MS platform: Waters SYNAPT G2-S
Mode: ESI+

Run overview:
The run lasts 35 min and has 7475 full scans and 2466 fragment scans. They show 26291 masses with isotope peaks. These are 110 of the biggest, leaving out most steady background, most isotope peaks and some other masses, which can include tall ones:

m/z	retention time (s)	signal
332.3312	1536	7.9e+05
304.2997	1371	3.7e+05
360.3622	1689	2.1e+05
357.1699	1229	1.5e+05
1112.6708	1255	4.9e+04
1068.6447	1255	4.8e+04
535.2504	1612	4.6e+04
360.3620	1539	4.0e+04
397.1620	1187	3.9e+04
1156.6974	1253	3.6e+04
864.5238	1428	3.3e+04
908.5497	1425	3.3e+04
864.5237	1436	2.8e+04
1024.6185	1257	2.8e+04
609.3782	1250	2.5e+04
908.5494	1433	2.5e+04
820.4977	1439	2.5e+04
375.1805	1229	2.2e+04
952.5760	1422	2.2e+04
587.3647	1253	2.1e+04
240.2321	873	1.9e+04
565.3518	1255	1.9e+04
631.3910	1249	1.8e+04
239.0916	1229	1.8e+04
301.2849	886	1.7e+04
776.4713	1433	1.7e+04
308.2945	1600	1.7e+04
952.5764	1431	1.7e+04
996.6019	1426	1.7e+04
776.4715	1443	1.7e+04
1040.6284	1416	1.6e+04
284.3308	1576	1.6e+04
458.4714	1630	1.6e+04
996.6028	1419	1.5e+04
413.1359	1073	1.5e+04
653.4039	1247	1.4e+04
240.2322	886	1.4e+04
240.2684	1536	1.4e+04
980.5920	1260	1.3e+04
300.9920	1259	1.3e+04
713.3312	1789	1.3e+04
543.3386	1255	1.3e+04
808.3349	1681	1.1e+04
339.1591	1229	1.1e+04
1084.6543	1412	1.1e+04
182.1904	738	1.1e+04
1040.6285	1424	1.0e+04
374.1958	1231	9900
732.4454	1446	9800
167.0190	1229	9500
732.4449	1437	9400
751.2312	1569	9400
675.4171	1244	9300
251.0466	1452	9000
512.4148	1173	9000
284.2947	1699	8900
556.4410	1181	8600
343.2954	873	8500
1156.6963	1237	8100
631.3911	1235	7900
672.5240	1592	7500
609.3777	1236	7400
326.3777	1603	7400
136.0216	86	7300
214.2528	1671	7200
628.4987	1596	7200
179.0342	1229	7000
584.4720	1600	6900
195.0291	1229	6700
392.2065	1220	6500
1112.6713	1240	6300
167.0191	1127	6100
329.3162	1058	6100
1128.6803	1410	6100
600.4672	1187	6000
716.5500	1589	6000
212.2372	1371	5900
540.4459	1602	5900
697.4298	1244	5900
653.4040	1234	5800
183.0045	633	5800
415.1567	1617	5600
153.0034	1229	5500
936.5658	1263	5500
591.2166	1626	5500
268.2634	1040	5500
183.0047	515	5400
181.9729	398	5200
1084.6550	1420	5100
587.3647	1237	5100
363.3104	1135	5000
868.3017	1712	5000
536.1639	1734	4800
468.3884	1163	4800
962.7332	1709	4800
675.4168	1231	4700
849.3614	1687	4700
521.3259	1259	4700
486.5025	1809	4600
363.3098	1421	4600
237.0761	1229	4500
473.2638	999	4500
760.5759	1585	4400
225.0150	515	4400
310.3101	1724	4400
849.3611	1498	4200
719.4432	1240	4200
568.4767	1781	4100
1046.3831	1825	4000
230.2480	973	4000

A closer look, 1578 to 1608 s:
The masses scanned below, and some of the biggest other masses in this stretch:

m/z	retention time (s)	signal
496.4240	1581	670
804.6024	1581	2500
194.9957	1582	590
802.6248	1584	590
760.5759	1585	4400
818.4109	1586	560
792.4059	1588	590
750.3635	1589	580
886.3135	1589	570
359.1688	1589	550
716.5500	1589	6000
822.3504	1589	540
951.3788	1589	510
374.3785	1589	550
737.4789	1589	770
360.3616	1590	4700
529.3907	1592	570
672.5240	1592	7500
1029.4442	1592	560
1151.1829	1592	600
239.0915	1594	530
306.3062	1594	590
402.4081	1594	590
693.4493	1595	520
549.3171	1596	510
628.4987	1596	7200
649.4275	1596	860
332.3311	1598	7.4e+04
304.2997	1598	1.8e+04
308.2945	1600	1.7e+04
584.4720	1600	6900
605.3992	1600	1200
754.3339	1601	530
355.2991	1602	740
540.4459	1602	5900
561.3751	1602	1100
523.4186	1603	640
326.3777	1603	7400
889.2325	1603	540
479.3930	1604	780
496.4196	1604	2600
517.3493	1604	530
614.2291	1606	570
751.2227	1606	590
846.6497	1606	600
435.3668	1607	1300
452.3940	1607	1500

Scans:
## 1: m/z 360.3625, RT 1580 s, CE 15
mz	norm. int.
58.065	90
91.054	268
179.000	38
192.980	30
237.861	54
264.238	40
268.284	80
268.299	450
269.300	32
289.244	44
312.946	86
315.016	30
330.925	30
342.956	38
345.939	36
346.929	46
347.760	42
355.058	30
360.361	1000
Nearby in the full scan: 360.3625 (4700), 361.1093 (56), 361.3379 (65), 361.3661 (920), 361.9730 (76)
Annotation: Tentatively Cetalkonium, CCCCCCCCCCCCCCCC[N+](C)(C)Cc1ccccc1 or a related isomer (C25H46N, [M]+). Estimated probability 0.54. Class: Benzene and substituted derivatives.

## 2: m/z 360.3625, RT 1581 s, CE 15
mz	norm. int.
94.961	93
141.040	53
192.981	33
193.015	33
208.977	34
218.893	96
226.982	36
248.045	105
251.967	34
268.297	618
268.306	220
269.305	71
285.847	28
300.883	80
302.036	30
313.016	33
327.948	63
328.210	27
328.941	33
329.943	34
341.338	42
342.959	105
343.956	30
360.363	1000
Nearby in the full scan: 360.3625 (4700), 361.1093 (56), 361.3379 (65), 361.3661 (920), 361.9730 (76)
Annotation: Tentatively Cetalkonium, CCCCCCCCCCCCCCCC[N+](C)(C)Cc1ccccc1 or a related isomer (C25H46N, [M]+).

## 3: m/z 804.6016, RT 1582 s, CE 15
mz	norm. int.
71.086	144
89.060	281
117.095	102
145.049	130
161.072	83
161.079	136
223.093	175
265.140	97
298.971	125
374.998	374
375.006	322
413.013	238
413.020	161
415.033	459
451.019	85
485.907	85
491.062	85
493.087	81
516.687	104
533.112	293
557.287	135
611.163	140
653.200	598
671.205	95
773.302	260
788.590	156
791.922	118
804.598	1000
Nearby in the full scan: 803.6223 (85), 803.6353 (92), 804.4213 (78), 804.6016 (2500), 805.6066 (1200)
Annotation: Not annotated.

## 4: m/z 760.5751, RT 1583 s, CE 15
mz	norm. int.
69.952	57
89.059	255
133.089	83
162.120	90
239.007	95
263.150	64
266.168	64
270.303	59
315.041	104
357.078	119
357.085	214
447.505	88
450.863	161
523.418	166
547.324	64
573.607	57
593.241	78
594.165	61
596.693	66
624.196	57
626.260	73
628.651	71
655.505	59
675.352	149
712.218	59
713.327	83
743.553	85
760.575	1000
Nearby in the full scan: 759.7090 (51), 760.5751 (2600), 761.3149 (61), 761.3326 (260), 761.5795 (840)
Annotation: Ion formula probably C38H82NO13+. The call may need more than this one scan.

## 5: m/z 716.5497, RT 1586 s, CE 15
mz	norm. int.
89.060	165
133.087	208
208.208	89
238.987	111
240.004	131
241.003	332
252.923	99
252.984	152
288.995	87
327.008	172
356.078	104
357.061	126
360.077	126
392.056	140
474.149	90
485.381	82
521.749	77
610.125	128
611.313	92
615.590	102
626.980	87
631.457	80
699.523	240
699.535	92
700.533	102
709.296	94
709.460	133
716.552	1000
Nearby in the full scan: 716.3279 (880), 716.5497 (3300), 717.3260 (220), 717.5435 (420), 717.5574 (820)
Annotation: Neutral losses: NH3 to 699.523.

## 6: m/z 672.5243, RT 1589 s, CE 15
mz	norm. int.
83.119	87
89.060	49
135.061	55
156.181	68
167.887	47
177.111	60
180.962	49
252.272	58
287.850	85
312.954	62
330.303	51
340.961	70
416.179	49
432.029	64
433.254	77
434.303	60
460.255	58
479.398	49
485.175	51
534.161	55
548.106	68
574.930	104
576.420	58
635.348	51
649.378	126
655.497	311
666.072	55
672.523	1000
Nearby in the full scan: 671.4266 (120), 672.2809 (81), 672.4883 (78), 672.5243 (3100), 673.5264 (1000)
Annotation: Neutral losses: NH3 to 655.497.

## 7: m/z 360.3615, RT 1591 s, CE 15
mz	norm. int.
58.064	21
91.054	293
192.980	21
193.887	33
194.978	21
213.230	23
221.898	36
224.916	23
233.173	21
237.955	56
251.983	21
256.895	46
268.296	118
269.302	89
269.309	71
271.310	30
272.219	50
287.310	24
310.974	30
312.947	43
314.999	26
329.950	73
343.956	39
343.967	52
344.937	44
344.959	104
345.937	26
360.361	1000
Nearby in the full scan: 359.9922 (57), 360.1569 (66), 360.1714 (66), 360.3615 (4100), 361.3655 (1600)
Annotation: Tentatively Cetalkonium, CCCCCCCCCCCCCCCC[N+](C)(C)Cc1ccccc1 or a related isomer (C25H46N, [M]+).

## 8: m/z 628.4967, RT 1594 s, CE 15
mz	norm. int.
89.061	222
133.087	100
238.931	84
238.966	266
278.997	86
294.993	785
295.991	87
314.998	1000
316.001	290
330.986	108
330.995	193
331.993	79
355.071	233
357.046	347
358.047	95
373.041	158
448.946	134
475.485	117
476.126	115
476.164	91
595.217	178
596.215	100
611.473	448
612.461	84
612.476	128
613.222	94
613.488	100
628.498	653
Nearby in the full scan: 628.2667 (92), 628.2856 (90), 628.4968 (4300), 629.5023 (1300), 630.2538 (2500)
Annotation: Neutral losses: NH3 to 611.473.

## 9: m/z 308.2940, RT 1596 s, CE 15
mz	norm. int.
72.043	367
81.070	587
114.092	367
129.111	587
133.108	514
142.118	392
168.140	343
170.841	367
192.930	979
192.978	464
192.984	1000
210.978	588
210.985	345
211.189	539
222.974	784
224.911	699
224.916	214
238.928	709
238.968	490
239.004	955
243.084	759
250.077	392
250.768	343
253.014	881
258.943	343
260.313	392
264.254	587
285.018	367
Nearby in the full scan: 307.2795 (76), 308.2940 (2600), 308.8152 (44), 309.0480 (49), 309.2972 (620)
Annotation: Unknown.

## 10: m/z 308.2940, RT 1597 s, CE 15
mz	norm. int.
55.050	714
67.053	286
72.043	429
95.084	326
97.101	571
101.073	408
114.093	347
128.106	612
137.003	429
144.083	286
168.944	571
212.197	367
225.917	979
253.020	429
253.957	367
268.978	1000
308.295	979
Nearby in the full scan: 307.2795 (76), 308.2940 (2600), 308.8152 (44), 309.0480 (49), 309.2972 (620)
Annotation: Ion formula probably C20H38NO+. The call may need more than this one scan. Some main peaks are unassigned, so the spectrum may be mixed.

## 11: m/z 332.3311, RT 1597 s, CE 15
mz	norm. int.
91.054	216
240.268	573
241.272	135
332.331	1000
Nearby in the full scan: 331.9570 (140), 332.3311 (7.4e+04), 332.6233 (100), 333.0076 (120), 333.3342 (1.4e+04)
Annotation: Tentatively Benzyl-dimethyl-tetradecylammonium, CCCCCCCCCCCCCC[N+](C)(C)Cc1ccccc1 or a related isomer (C23H42N, [M]+). The call may need more than this one scan. Estimated probability 0.61.

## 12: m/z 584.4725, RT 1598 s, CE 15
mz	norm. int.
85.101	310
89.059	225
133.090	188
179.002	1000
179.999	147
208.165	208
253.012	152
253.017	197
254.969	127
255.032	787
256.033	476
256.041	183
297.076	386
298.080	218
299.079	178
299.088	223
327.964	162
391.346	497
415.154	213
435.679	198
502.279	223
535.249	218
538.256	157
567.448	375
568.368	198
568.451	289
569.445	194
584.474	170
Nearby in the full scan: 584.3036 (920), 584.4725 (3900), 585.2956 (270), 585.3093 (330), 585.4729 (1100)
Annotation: Ion formula probably C30H66NO9+. The call may need more than this one scan.

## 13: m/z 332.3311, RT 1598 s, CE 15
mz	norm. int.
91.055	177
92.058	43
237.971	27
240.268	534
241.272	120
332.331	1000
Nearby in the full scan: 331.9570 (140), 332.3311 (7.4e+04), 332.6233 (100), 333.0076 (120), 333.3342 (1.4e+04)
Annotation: Tentatively Benzyl-dimethyl-tetradecylammonium, CCCCCCCCCCCCCC[N+](C)(C)Cc1ccccc1 or a related isomer (C23H42N, [M]+). The call may need more than this one scan. Estimated probability 0.60.

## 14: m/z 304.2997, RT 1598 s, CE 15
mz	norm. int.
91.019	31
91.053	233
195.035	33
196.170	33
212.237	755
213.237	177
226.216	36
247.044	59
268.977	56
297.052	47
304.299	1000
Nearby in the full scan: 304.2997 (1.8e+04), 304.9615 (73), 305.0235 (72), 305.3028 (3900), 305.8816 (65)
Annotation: Tentatively Benzododecinium, CCCCCCCCCCCC[N+](C)(C)Cc1ccccc1 or a related isomer (C21H38N, [M]+). The call may need more than this one scan. Estimated probability 0.66.

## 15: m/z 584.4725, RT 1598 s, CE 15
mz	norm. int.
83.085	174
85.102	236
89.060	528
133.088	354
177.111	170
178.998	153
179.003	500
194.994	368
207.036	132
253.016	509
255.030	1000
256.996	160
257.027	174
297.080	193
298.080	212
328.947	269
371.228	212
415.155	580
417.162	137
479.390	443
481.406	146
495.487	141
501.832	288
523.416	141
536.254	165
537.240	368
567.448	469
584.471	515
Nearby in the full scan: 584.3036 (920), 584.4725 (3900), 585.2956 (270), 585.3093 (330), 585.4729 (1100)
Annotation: Ion formula probably C30H66NO9+.

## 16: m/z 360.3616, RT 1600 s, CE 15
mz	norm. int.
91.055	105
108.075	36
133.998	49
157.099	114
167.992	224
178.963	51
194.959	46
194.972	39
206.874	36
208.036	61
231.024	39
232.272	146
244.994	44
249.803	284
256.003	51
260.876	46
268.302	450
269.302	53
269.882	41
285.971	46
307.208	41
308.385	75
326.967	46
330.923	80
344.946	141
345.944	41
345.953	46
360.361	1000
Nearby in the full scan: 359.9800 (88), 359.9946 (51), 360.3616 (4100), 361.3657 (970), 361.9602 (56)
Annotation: Ion formula probably C25H46N+.

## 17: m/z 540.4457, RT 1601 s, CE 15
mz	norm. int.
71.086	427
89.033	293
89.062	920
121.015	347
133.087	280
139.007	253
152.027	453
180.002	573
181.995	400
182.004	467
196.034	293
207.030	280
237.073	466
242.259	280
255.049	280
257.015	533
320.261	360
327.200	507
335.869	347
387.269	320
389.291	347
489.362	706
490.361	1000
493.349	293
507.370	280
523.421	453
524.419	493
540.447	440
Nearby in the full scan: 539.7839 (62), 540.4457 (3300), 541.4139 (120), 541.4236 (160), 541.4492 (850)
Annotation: Neutral losses: NH3 to 523.421.

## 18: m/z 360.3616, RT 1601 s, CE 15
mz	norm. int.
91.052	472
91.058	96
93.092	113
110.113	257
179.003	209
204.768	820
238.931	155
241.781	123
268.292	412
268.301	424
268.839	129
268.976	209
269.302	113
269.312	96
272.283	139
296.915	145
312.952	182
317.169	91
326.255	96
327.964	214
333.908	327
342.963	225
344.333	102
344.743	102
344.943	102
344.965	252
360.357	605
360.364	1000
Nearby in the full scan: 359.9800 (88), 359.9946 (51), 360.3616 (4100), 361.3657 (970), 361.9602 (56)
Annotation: Ion formula probably C25H46N+. Some main peaks are unassigned, so the spectrum may be mixed.

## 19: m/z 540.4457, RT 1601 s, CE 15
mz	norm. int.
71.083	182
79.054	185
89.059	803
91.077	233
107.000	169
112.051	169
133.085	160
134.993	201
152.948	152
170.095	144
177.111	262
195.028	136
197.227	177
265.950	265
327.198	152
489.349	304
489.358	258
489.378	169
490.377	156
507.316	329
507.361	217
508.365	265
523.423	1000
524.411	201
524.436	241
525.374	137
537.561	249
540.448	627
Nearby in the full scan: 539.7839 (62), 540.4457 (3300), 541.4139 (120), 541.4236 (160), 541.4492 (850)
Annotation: Ion formula probably C28H62NO8+. The call may need more than this one scan.

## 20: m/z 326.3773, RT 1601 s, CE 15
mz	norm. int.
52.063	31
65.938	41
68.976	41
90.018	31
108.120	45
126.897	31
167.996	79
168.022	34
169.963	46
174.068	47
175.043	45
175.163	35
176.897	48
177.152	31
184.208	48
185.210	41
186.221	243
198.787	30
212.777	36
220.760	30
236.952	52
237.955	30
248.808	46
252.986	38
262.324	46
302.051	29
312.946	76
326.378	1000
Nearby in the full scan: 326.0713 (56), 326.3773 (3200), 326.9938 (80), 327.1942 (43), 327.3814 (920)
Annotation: Tentatively Didecyl-dimethylammonium, CCCCCCCCCC[N+](C)(C)CCCCCCCCCC or a related isomer (C22H48N, [M]+).

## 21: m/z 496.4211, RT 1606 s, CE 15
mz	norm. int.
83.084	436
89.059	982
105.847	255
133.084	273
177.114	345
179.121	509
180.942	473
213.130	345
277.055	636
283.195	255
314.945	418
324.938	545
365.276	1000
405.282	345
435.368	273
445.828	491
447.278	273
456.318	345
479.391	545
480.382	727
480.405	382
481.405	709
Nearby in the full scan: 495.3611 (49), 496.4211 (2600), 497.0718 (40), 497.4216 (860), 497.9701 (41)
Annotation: Ion formula probably C26H58NO7+. The call may need more than this one scan. Some main peaks are unassigned, so the spectrum may be mixed.

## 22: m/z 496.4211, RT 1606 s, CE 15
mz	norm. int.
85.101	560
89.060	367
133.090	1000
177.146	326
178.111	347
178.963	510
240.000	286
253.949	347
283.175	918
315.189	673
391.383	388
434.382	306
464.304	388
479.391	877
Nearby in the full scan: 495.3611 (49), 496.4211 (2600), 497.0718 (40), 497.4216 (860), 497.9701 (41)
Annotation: Ion formula probably C26H58NO7+. The call may need more than this one scan. Estimated probability 0.79.

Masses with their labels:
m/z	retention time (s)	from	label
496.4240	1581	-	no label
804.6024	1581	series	probably an ethoxylated polymer, one of a series 44.026 Da apart in neutral mass
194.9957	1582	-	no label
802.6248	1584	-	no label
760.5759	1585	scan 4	tentatively C38H82NO13+, in a PEG-type series, so probably a contaminant
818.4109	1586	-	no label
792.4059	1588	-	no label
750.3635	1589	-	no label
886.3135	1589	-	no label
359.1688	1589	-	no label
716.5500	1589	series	probably an ethoxylated polymer, one of a series 44.026 Da apart in neutral mass
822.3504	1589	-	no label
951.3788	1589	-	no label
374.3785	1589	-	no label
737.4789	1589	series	probably an ethoxylated polymer, one of a series 44.026 Da apart in neutral mass
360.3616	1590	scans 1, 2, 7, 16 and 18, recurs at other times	tentatively Cetalkonium or an isomer, C25H46N [M]+, usually a lab contaminant (perhaps background, or a peak's tail)
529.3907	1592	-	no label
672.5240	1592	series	probably an ethoxylated polymer, one of a series 44.026 Da apart in neutral mass
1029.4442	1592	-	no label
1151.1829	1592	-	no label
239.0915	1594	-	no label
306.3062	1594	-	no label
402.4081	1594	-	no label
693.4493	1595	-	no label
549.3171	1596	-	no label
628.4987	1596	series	probably an ethoxylated polymer, one of a series 44.026 Da apart in neutral mass
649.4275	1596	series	probably an ethoxylated polymer, one of a series 44.026 Da apart in neutral mass
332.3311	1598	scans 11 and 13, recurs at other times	tentatively Benzyl-dimethyl-tetradecylammonium or an isomer, C23H42N [M]+, usually a lab contaminant (perhaps background, or a peak's tail)
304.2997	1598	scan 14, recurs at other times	tentatively Benzododecinium or an isomer, C21H38N [M]+, usually a lab contaminant (perhaps background, or a peak's tail)
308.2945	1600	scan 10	tentatively C20H38NO+ (the spectrum may be mixed)
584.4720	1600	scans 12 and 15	tentatively C30H66NO9+, in a PEG-type series, so probably a contaminant
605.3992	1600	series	probably an ethoxylated polymer, one of a series 44.026 Da apart in neutral mass
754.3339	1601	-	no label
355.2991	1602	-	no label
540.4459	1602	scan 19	tentatively C28H62NO8+, which with 523.4186 and 561.3751 fits [M+NH4]+ of C28H58O8, in a PEG-type series, so probably a contaminant
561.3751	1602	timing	probably [M+K]+ of the molecule that gives 540.4459 (tentatively C28H58O8), in a PEG-type series, so probably a contaminant
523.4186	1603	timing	probably [M+H]+ of the molecule that gives 540.4459 (tentatively C28H58O8), in a PEG-type series, so probably a contaminant
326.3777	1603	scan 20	tentatively Didecyl-dimethylammonium or an isomer, C22H48N [M]+, usually a lab contaminant
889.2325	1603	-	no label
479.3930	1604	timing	probably [M+H]+ of the molecule that gives 496.4196 (tentatively C26H54O7), in a PEG-type series, so probably a contaminant
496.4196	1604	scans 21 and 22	tentatively C26H58NO7+ (the spectrum may be mixed), which with 479.3930 and 517.3493 fits [M+NH4]+ of C26H54O7, in a PEG-type series, so probably a contaminant
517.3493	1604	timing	probably [M+K]+ of the molecule that gives 496.4196 (tentatively C26H54O7), in a PEG-type series, so probably a contaminant
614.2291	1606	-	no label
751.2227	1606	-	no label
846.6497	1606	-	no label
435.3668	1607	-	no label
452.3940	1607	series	probably an ethoxylated polymer, one of a series 44.026 Da apart in neutral mass

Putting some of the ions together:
- At 1602 s, 3 masses probably come from one molecule, C28H58O8, in a PEG-type series, so probably a contaminant: 540.4459 [M+NH4]+, 523.4186 [M+H]+ and 561.3751 [M+K]+.
- At 1604 s, 3 masses probably come from one molecule, C26H54O7, in a PEG-type series, so probably a contaminant: 496.4196 [M+NH4]+, 479.3930 [M+H]+ and 517.3493 [M+K]+.